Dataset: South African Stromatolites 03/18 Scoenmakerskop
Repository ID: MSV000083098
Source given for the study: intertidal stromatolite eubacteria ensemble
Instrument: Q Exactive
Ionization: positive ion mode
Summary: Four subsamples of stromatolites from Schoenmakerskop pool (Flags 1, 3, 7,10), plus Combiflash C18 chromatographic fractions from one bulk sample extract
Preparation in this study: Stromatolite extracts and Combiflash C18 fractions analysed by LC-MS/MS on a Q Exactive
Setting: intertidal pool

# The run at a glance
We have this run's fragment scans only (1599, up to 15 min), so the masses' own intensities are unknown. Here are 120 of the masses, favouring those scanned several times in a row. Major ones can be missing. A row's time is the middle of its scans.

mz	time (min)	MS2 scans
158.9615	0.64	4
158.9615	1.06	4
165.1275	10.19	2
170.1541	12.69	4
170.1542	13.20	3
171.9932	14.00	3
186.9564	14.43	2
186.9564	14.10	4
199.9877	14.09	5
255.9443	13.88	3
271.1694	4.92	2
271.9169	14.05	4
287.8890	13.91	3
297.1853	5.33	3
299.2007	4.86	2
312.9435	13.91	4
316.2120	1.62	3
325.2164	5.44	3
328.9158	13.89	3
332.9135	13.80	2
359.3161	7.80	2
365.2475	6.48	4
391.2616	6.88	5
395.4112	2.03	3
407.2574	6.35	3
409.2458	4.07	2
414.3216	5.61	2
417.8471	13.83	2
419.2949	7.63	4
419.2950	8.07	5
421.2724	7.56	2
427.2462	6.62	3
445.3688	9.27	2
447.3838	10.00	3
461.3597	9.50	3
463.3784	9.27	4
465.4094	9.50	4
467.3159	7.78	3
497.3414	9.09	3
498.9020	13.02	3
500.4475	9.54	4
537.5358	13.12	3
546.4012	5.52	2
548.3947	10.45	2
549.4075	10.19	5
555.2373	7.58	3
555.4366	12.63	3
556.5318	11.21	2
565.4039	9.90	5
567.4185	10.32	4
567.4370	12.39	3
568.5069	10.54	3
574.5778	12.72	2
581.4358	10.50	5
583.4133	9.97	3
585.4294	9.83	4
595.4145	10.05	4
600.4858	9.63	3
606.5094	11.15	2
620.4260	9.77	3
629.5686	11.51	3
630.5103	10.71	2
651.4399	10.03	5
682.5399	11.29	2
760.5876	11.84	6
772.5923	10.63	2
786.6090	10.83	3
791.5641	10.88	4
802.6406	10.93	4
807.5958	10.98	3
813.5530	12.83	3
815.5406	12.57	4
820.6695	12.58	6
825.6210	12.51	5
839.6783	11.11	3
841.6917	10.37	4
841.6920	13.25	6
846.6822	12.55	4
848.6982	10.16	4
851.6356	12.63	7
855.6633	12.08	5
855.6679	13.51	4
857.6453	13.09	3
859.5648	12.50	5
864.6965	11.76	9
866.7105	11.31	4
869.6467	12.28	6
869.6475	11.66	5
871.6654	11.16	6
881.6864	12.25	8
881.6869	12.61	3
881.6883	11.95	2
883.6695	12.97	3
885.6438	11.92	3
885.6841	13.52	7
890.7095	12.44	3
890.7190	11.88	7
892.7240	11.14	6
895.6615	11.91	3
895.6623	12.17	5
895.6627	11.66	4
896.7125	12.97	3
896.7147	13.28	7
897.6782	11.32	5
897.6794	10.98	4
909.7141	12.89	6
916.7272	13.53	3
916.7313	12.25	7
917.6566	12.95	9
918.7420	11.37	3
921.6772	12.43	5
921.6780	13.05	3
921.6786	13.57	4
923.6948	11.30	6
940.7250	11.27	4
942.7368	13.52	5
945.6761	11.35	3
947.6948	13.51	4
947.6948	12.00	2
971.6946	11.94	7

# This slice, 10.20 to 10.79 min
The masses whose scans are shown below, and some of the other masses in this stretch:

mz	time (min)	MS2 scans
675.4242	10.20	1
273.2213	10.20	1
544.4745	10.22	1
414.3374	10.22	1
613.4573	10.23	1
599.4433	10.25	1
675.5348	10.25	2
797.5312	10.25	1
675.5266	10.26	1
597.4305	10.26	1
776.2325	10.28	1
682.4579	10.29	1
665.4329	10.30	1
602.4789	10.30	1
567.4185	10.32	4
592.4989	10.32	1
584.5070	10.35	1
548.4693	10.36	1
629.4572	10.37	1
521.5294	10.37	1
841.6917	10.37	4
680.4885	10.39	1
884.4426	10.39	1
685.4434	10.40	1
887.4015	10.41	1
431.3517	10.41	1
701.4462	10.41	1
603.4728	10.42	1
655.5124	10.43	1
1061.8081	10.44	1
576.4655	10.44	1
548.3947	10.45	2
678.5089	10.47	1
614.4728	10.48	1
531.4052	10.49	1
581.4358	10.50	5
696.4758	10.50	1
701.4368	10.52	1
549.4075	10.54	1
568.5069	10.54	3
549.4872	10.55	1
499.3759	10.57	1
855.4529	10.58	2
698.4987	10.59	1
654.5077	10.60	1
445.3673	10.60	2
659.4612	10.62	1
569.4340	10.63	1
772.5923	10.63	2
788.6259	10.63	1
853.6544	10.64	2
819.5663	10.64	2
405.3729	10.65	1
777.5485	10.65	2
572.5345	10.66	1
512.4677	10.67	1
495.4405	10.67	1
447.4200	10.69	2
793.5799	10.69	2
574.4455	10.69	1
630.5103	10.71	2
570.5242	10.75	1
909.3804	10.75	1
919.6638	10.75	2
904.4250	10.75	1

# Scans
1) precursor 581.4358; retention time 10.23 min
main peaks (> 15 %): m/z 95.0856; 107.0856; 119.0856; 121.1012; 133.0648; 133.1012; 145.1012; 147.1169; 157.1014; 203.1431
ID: [M+H]+ of C41H56O2; a weak lead is COC(C)(C)CC=CC(C)=CC=CC(C)=CC=CC(C)=CC=CC=C(C)C=CC=C(C)C=CC1=C(C)C(=O)CCC1(C)C or something close to it. Class: Prenol lipids.
Candidates for C41H56O2 [M+H]+, with the chance of each:
35% COC(C)(C)CC=CC(C)=CC=CC(C)=CC=CC(C)=CC=CC=C(C)C=CC=C(C)C=CC1=C(C)C(=O)CCC1(C)C
65% not listed
Assigned peaks:
m/z 95.0856 C7H11+
m/z 107.0856 C8H11+
m/z 119.0856 C9H11+
m/z 133.0648 C9H9O+
m/z 133.1012 C10H13+
m/z 145.1012 C11H13+
m/z 147.1169 C11H15+
m/z 157.1014 C12H13+
m/z 203.1431 C14H19O+

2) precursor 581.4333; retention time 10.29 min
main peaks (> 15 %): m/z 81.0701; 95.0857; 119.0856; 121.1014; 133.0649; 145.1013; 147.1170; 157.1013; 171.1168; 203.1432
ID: [M+H]+ of C41H56O2; a weak lead is COC(C)(C)CC=CC(C)=CC=CC(C)=CC=CC(C)=CC=CC=C(C)C=CC=C(C)C=CC1=C(C)C(=O)CCC1(C)C or something close to it. Class: Prenol lipids.
Candidates for C41H56O2 [M+H]+, with the chance of each:
35% COC(C)(C)CC=CC(C)=CC=CC(C)=CC=CC(C)=CC=CC=C(C)C=CC=C(C)C=CC1=C(C)C(=O)CCC1(C)C
65% not listed
Assigned peaks:
m/z 81.0701 C6H9+
m/z 95.0857 C7H11+
m/z 119.0856 C9H11+
m/z 133.0649 C9H9O+
m/z 145.1013 C11H13+
m/z 147.1170 C11H15+
m/z 157.1013 C12H13+
m/z 171.1168 C13H15+
m/z 203.1432 C14H19O+

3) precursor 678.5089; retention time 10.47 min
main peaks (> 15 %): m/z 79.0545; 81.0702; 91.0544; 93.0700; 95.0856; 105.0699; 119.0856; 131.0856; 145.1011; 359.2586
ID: Best ion formula, uncertain: C43H68NO5+.
Assigned peaks:
m/z 79.0545 C6H7+
m/z 81.0702 C6H9+
m/z 91.0544 C7H7+
m/z 93.0700 C7H9+
m/z 95.0856 C7H11+
m/z 105.0699 C8H9+
m/z 119.0856 C9H11+
m/z 131.0856 C10H11+
m/z 145.1011 C11H13+
m/z 359.2586 C23H35O3+

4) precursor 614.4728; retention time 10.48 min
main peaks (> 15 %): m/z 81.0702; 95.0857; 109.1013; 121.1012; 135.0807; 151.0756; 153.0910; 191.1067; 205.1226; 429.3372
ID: Low-mass fragments fit 135.0807 C9H11O+, 109.1013 C8H13+, 95.0857 C7H11+, 81.0702 C6H9+. Tentative formulas, best first: C33H64N3O7+, score 0.08.

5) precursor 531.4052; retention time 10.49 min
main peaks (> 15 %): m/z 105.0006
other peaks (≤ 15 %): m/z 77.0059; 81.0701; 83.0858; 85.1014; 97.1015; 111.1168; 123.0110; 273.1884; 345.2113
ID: Ion C30H59O5S+, likely [M+H]+ of C30H58O5S; structure open.
Candidates for C30H58O5S [M+H]+, with the chance of each:
44% Didodecyl 3,3'-sulphinylbispropionate, CCCCCCCCCCCCOC(=O)CC[S+]([O-])CCC(=O)OCCCCCCCCCCCC
4% CCCCCCCCCCCCOC(=O)CCSCCC(=O)OCCCCCCC(O)CCCCC
3% CCCCCCCCCCCCOC(=O)CCSCC(O)C(=O)OCCCCCCCCCCCC
3% CCCCCCCCCCCCOC(=O)CCSCCC(=O)OCCCCCCCCCCCCO (in silico)
46% not listed
Assigned peaks:
m/z 83.0858 C6H11+
m/z 85.1014 C6H13+
m/z 97.1015 C7H13+
m/z 105.0006 C3H5O2S+
m/z 111.1168 C8H15+
m/z 123.0110 C3H7O3S+
m/z 273.1884 C15H29O2S+

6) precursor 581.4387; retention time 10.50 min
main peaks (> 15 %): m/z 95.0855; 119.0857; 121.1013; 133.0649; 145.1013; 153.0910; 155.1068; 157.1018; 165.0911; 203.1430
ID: Low-mass fragments fit 157.1018 C12H13+, 155.1068 C9H15O2+, 145.1013 C11H13+, 119.0857 C9H11+, 95.0855 C7H11+. Tentative formulas, best first: C32H62NaO7+, score 0.18.

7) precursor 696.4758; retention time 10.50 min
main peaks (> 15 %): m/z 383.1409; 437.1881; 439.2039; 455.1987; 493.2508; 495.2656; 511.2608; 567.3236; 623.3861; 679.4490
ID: Best ion formula, uncertain: C42H67NO5P+.
Assigned peaks:
m/z 383.1409 C22H24O4P+
m/z 439.2039 C26H32O4P+
m/z 455.1987 C26H32O5P+
m/z 495.2656 C30H40O4P+
m/z 511.2608 C30H40O5P+
m/z 567.3236 C34H48O5P+
m/z 623.3861 C38H56O5P+ (C4H11N lost)
m/z 679.4490 C42H64O5P+ (NH3 lost)

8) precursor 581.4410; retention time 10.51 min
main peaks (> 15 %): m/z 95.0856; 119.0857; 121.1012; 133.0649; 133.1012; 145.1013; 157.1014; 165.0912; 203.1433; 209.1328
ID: Tentative formulas, best first: C34H61O7+, score 0.84. The first would be C34H60O7 as [M+H]+. If C34H61O7+: assigned product ions: 209.1328 C16H17+, 203.1433 C14H19O+, 165.0912 C10H13O2+, 157.1014 C12H13+, 145.1013 C11H13+, 133.1012 C10H13+, 133.0649 C9H9O+, 119.0857 C9H11+, 95.0856 C7H11+.

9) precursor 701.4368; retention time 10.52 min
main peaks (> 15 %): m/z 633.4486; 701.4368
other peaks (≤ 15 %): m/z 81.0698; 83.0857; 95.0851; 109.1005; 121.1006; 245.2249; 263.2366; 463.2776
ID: Low-mass fragments fit 95.0851 C7H11+, 83.0857 C6H11+, 81.0698 C6H9+.

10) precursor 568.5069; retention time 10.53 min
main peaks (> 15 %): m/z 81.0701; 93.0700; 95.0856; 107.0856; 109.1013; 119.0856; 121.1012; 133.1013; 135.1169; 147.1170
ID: Ion C38H66NO2+, likely [M+NH4]+ of C38H62O2; structure open.
Assigned peaks:
m/z 81.0701 C6H9+
m/z 93.0700 C7H9+
m/z 95.0856 C7H11+
m/z 107.0856 C8H11+
m/z 109.1013 C8H13+
m/z 119.0856 C9H11+
m/z 133.1013 C10H13+
m/z 135.1169 C10H15+
m/z 147.1170 C11H15+

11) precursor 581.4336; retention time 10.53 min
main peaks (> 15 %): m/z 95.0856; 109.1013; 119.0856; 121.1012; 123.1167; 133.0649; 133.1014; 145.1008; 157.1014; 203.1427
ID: [M+H]+ of C41H56O2; a weak lead is COC(C)(C)CC=CC(C)=CC=CC(C)=CC=CC(C)=CC=CC=C(C)C=CC=C(C)C=CC1=C(C)C(=O)CCC1(C)C or something close to it.
Candidates for C41H56O2 [M+H]+, with the chance of each:
35% COC(C)(C)CC=CC(C)=CC=CC(C)=CC=CC(C)=CC=CC=C(C)C=CC=C(C)C=CC1=C(C)C(=O)CCC1(C)C
65% not listed
Assigned peaks:
m/z 95.0856 C7H11+
m/z 109.1013 C8H13+
m/z 119.0856 C9H11+
m/z 123.1167 C9H15+
m/z 133.0649 C9H9O+
m/z 133.1014 C10H13+
m/z 145.1008 C11H13+
m/z 157.1014 C12H13+
m/z 203.1427 C14H19O+

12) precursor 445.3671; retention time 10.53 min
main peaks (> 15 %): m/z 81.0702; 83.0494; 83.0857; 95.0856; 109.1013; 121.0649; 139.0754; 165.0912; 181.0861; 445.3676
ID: Ion formula C29H49O3+; adduct and structure open.
Assigned peaks:
m/z 81.0702 C6H9+
m/z 83.0494 C5H7O+
m/z 83.0857 C6H11+
m/z 95.0856 C7H11+
m/z 109.1013 C8H13+
m/z 121.0649 C8H9O+
m/z 139.0754 C8H11O2+
m/z 165.0912 C10H13O2+
m/z 181.0861 C10H13O3+
m/z 445.3676 C29H49O3+ (precursor)

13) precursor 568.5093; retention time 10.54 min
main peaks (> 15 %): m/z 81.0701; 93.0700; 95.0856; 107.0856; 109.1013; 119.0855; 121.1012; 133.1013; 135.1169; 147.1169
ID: Best ion formula, uncertain: C38H66NO2+.
Assigned peaks:
m/z 81.0701 C6H9+
m/z 93.0700 C7H9+
m/z 95.0856 C7H11+
m/z 107.0856 C8H11+
m/z 109.1013 C8H13+
m/z 119.0855 C9H11+
m/z 133.1013 C10H13+
m/z 135.1169 C10H15+
m/z 147.1169 C11H15+

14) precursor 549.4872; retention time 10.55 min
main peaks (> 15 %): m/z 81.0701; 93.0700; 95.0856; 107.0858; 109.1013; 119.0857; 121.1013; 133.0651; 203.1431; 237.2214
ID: Tentative formulas, best first: C35H65O4+, score 0.86. If C35H65O4+: fragment formulas: 237.2214 C16H29O+, 203.1431 C14H19O+, 133.0651 C9H9O+, 119.0857 C9H11+, 109.1013 C8H13+, 107.0858 C8H11+, 95.0856 C7H11+, 93.0700 C7H9+, 81.0701 C6H9+.

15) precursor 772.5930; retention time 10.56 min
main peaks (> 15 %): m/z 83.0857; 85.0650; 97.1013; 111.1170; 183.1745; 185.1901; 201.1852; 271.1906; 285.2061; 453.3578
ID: Low-mass fragments fit 111.1170 C8H15+, 97.1013 C7H13+, 85.0650 C5H9O+, 83.0857 C6H11+.

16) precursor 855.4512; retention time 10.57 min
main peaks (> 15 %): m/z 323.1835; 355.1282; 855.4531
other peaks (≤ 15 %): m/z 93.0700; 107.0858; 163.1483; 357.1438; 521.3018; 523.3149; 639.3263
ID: Low-mass fragments fit 163.1483 C12H19+, 107.0858 C8H11+, 93.0700 C7H9+.

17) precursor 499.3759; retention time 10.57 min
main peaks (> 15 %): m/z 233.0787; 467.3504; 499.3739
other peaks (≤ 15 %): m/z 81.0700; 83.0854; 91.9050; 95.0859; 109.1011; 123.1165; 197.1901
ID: Best ion formula, uncertain: C30H52NaO4+.
Assigned peaks:
m/z 81.0700 C6H9+
m/z 83.0854 C6H11+
m/z 95.0859 C7H11+
m/z 109.1011 C8H13+
m/z 123.1165 C9H15+
m/z 197.1901 C13H25O+
m/z 233.0787 C11H14NaO4+
m/z 467.3504 C29H48NaO3+ (CH4O lost)
m/z 499.3739 C30H52NaO4+ (precursor)

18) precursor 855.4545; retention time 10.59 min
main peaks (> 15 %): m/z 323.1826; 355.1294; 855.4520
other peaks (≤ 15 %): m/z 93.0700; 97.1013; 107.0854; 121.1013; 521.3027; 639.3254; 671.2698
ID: Low-mass fragments fit 107.0854 C8H11+, 97.1013 C7H13+, 93.0700 C7H9+.

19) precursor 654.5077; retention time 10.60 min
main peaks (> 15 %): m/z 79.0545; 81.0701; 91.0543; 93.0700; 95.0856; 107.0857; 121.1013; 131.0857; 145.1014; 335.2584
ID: diacylglycerol; DG 18:3_20:5; C41H64O5; [M+NH4]+. Double-bond positions are not determined.
Assigned peaks:
m/z 79.0545 C6H7+
m/z 81.0701 C6H9+
m/z 91.0543 C7H7+
m/z 93.0700 C7H9+
m/z 95.0856 C7H11+
m/z 107.0857 C8H11+
m/z 131.0857 C10H11+
m/z 145.1014 C11H13+
m/z 335.2584 C21H35O3+

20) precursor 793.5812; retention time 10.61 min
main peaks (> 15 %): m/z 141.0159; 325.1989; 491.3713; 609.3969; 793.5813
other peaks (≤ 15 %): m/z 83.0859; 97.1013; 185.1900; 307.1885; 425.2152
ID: Low-mass fragments fit 97.1013 C7H13+, 83.0859 C6H11+.

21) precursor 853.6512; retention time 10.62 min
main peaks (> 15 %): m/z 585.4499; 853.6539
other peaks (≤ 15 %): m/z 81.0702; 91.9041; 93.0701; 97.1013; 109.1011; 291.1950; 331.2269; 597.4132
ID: Best ion formula, uncertain: C51H90NaO8+.
Assigned peaks:
m/z 81.0702 C6H9+
m/z 93.0701 C7H9+
m/z 97.1013 C7H13+
m/z 109.1011 C8H13+
m/z 291.1950 C18H27O3+
m/z 331.2269 C21H31O3+
m/z 597.4132 C35H58NaO6+
m/z 853.6539 C51H90NaO8+ (precursor)

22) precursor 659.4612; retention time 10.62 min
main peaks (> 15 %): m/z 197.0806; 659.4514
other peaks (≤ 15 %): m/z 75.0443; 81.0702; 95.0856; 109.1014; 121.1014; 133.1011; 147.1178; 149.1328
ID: Appears at about the same time as scan 19, and together they fit one molecule, C41H64O5, as [M+NH4]+ there and [M+Na]+ here. Going by this scan only: Low-mass fragments fit 149.1328 C11H17+, 133.1011 C10H13+, 109.1014 C8H13+, 95.0856 C7H11+, 81.0702 C6H9+, 75.0443 C3H7O2+.

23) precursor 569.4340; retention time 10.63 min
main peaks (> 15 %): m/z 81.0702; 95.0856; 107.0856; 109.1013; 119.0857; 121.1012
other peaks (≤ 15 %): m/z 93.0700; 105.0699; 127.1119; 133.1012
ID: Ion C40H57O2+, likely [M+H]+ of C40H56O2; structure open. Class: Prenol lipids.
Assigned peaks:
m/z 81.0702 C6H9+
m/z 93.0700 C7H9+
m/z 95.0856 C7H11+
m/z 105.0699 C8H9+
m/z 107.0856 C8H11+
m/z 109.1013 C8H13+
m/z 119.0857 C9H11+
m/z 127.1119 C8H15O+
m/z 133.1012 C10H13+

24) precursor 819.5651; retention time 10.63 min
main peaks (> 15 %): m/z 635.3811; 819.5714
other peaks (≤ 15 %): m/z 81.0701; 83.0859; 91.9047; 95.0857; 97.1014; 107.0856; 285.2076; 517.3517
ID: Low-mass fragments fit 107.0856 C8H11+, 97.1014 C7H13+, 95.0857 C7H11+, 83.0859 C6H11+, 81.0701 C6H9+.

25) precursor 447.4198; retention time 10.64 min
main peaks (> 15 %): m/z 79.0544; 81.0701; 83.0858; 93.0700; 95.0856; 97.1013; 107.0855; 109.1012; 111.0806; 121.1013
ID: Best ion formula, uncertain: C30H55O2+.
Assigned peaks:
m/z 79.0544 C6H7+
m/z 81.0701 C6H9+
m/z 83.0858 C6H11+
m/z 93.0700 C7H9+
m/z 95.0856 C7H11+
m/z 97.1013 C7H13+
m/z 107.0855 C8H11+
m/z 109.1012 C8H13+
m/z 111.0806 C7H11O+

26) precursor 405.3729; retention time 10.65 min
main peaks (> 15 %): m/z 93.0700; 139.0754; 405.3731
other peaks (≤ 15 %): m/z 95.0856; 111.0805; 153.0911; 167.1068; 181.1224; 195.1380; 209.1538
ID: Precursor ion composition C27H49O2+; no structure assigned.
Assigned peaks:
m/z 93.0700 C7H9+
m/z 95.0856 C7H11+
m/z 111.0805 C7H11O+
m/z 139.0754 C8H11O2+
m/z 153.0911 C9H13O2+
m/z 167.1068 C10H15O2+
m/z 181.1224 C11H17O2+
m/z 195.1380 C12H19O2+
m/z 209.1538 C13H21O2+
m/z 405.3731 C27H49O2+ (precursor)

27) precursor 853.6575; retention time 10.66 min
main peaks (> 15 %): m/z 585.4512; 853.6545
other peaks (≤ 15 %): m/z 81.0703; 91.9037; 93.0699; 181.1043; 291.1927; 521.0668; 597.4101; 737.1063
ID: Best ion formula, uncertain: C51H90NaO8+. Another ion of the same compound would help confirm this.
Assigned peaks:
m/z 81.0703 C6H9+
m/z 93.0699 C7H9+
m/z 291.1927 C16H28NaO3+
m/z 853.6545 C51H90NaO8+ (precursor)

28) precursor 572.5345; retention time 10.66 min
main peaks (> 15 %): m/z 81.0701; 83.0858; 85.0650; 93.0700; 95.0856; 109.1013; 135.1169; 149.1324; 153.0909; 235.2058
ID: Low-mass fragments fit 149.1324 C11H17+, 135.1169 C10H15+, 109.1013 C8H13+, 95.0856 C7H11+, 93.0700 C7H9+, 85.0650 C5H9O+, 83.0858 C6H11+, 81.0701 C6H9+.

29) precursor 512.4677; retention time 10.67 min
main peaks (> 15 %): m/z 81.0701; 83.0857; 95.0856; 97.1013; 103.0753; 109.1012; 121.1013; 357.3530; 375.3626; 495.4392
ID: Ion C31H62NO4+, likely [M+NH4]+ of C31H58O4; structure open.
Assigned peaks:
m/z 81.0701 C6H9+
m/z 83.0857 C6H11+
m/z 95.0856 C7H11+
m/z 97.1013 C7H13+
m/z 103.0753 C5H11O2+
m/z 109.1012 C8H13+

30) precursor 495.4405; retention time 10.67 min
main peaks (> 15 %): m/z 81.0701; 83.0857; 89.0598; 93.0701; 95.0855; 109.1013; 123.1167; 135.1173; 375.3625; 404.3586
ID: Elutes with scan 29, and together they fit one molecule, C31H58O4, as [M+NH4]+ there and [M+H]+ here. So this ion is probably C31H59O4+.
Assigned peaks:
m/z 81.0701 C6H9+
m/z 83.0857 C6H11+
m/z 93.0701 C7H9+
m/z 95.0855 C7H11+
m/z 109.1013 C8H13+
m/z 123.1167 C9H15+
m/z 135.1173 C10H15+
m/z 375.3625 C26H47O+

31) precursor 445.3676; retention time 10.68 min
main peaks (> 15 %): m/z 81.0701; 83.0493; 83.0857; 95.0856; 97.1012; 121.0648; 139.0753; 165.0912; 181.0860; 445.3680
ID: Ion formula C29H49O3+; adduct and structure open.
Assigned peaks:
m/z 81.0701 C6H9+
m/z 83.0493 C5H7O+
m/z 83.0857 C6H11+
m/z 95.0856 C7H11+
m/z 97.1012 C7H13+
m/z 121.0648 C8H9O+
m/z 139.0753 C8H11O2+
m/z 165.0912 C10H13O2+
m/z 181.0860 C10H13O3+
m/z 445.3680 C29H49O3+ (precursor)

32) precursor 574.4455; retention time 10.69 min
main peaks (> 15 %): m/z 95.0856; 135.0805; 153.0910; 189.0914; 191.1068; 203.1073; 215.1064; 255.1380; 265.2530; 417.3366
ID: Ion C33H61NNaO5+, likely [M+Na]+ of C33H61NO5; structure open. Another ion of the same compound would help confirm this.
Assigned peaks:
m/z 95.0856 C7H11+
m/z 135.0805 C9H11O+
m/z 153.0910 C9H13O2+
m/z 189.0914 C12H13O2+
m/z 191.1068 C12H15O2+
m/z 203.1073 C13H15O2+
m/z 215.1064 C14H15O2+
m/z 255.1380 C17H19O2+
m/z 265.2530 C18H33O+
m/z 417.3366 C27H45O3+

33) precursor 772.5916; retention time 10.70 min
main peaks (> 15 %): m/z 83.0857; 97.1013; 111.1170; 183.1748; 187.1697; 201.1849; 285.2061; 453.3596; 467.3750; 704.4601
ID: Low-mass fragments fit 111.1170 C8H15+, 97.1013 C7H13+, 83.0857 C6H11+.

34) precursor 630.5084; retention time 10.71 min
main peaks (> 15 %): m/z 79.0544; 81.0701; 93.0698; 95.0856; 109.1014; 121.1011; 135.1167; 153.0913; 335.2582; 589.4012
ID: Level 3: DG 18:3_18:3 | C39H64O5 | [M+NH4]+.
Assigned peaks:
m/z 79.0544 C6H7+
m/z 81.0701 C6H9+
m/z 93.0698 C7H9+
m/z 95.0856 C7H11+
m/z 109.1014 C8H13+
m/z 135.1167 C10H15+
m/z 153.0913 C9H13O2+
m/z 335.2582 C21H35O3+

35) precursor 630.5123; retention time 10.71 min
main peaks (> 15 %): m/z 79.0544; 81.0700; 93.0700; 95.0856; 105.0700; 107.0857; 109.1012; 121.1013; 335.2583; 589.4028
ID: Level 3: DG 18:3_18:3 | C39H64O5 | [M+NH4]+.
Assigned peaks:
m/z 79.0544 C6H7+
m/z 81.0700 C6H9+
m/z 93.0700 C7H9+
m/z 95.0856 C7H11+
m/z 105.0700 C8H9+
m/z 107.0857 C8H11+
m/z 109.1012 C8H13+
m/z 335.2583 C21H35O3+

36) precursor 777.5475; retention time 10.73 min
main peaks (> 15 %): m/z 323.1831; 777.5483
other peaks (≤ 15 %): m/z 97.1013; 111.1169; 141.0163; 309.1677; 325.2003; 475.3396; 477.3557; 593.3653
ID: Low-mass fragments fit 111.1169 C8H15+, 97.1013 C7H13+.

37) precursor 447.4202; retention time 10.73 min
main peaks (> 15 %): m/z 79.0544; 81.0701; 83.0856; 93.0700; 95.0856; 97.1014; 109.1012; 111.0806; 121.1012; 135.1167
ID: Best ion formula, uncertain: C30H55O2+.
Assigned peaks:
m/z 79.0544 C6H7+
m/z 81.0701 C6H9+
m/z 83.0856 C6H11+
m/z 93.0700 C7H9+
m/z 95.0856 C7H11+
m/z 97.1014 C7H13+
m/z 109.1012 C8H13+
m/z 111.0806 C7H11O+
m/z 135.1167 C10H15+

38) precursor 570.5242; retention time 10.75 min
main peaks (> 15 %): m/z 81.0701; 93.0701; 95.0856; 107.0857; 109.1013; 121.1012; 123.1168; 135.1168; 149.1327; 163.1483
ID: Formula only (level 4): ion C38H68NO2+; adduct uncertain.
Assigned peaks:
m/z 81.0701 C6H9+
m/z 93.0701 C7H9+
m/z 95.0856 C7H11+
m/z 107.0857 C8H11+
m/z 109.1013 C8H13+
m/z 123.1168 C9H15+
m/z 135.1168 C10H15+
m/z 149.1327 C11H17+
m/z 163.1483 C12H19+

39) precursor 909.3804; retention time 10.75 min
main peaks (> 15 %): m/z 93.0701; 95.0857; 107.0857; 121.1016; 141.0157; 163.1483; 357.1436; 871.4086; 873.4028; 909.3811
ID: Mass differences fit HCl to 873.4028. Low-mass fragments fit 163.1483 C12H19+, 107.0857 C8H11+, 95.0857 C7H11+, 93.0701 C7H9+.

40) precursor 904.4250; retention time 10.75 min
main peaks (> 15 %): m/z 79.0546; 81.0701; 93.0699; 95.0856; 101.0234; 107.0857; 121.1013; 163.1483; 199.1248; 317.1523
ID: Low-mass fragments fit 163.1483 C12H19+, 107.0857 C8H11+, 101.0234 C4H5O3+, 95.0856 C7H11+, 93.0699 C7H9+, 81.0701 C6H9+, 79.0546 C6H7+.

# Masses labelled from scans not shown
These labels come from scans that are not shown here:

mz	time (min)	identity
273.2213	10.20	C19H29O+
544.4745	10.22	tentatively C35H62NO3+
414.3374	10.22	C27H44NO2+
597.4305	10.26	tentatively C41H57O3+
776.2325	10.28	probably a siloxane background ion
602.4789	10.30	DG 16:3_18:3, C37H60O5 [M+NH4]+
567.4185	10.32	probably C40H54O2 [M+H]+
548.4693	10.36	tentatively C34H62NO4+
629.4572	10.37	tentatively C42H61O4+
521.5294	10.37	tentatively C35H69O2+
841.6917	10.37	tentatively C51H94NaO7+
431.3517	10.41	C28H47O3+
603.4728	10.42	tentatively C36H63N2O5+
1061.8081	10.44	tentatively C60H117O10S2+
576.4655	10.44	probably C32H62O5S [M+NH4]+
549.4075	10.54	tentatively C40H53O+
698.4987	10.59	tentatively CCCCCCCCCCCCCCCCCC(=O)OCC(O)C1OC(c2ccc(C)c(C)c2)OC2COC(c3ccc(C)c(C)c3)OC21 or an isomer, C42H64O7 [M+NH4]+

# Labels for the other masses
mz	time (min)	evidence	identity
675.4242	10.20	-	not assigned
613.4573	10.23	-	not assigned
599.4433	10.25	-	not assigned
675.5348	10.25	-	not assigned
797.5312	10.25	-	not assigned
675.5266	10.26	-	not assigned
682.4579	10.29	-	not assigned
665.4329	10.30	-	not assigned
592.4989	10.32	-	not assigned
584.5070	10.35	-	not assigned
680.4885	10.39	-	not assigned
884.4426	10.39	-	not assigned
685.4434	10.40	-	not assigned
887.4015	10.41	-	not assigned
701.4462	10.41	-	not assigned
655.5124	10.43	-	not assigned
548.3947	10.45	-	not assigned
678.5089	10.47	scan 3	tentatively C43H68NO5+
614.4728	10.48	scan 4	not assigned
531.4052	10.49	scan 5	probably C30H58O5S [M+H]+
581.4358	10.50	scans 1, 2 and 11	tentatively COC(C)(C)CC=CC(C)=CC=CC(C)=CC=CC(C)=CC=CC=C(C)C=CC=C(C)C=CC1=C(C)C(=O)CCC1(C)C or an isomer, C41H56O2 [M+H]+
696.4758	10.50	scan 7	tentatively C42H67NO5P+
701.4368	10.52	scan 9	not assigned
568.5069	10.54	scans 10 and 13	probably C38H62O2 [M+NH4]+
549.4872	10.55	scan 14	not assigned
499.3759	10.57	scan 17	tentatively C30H52NaO4+
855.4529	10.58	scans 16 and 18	not assigned
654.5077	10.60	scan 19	DG 18:3_20:5, C41H64O5 [M+NH4]+
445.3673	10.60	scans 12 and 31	C29H49O3+
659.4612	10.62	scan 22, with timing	probably [M+Na]+ of the molecule that gives 654.5077 (DG 18:3_20:5)
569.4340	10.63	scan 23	probably C40H56O2 [M+H]+
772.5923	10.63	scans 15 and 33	not assigned
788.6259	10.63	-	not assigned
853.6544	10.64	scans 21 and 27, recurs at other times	tentatively C51H90NaO8+ (perhaps background, or a peak's tail)
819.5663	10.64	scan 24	not assigned
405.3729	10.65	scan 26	C27H49O2+
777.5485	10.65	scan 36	not assigned
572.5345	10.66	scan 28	not assigned
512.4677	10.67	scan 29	probably C31H58O4 [M+NH4]+
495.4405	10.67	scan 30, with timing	probably [M+H]+ of the molecule that gives 512.4677 (C31H58O4)
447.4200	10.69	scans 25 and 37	tentatively C30H55O2+
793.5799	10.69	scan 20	not assigned
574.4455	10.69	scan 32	probably C33H61NO5 [M+Na]+
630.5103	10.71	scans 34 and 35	DG 18:3_18:3, C39H64O5 [M+NH4]+
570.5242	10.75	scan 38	C38H68NO2+
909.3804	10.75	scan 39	not assigned
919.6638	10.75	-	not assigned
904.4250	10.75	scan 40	not assigned

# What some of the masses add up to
- At 10.60 min, 2 masses probably come from one molecule, DG 18:3_20:5 (C41H64O5): 654.5077 [M+NH4]+ and 659.4612 [M+Na]+.
- At 10.67 min, 2 masses probably come from one molecule, C31H58O4: 512.4677 [M+NH4]+ and 495.4405 [M+H]+.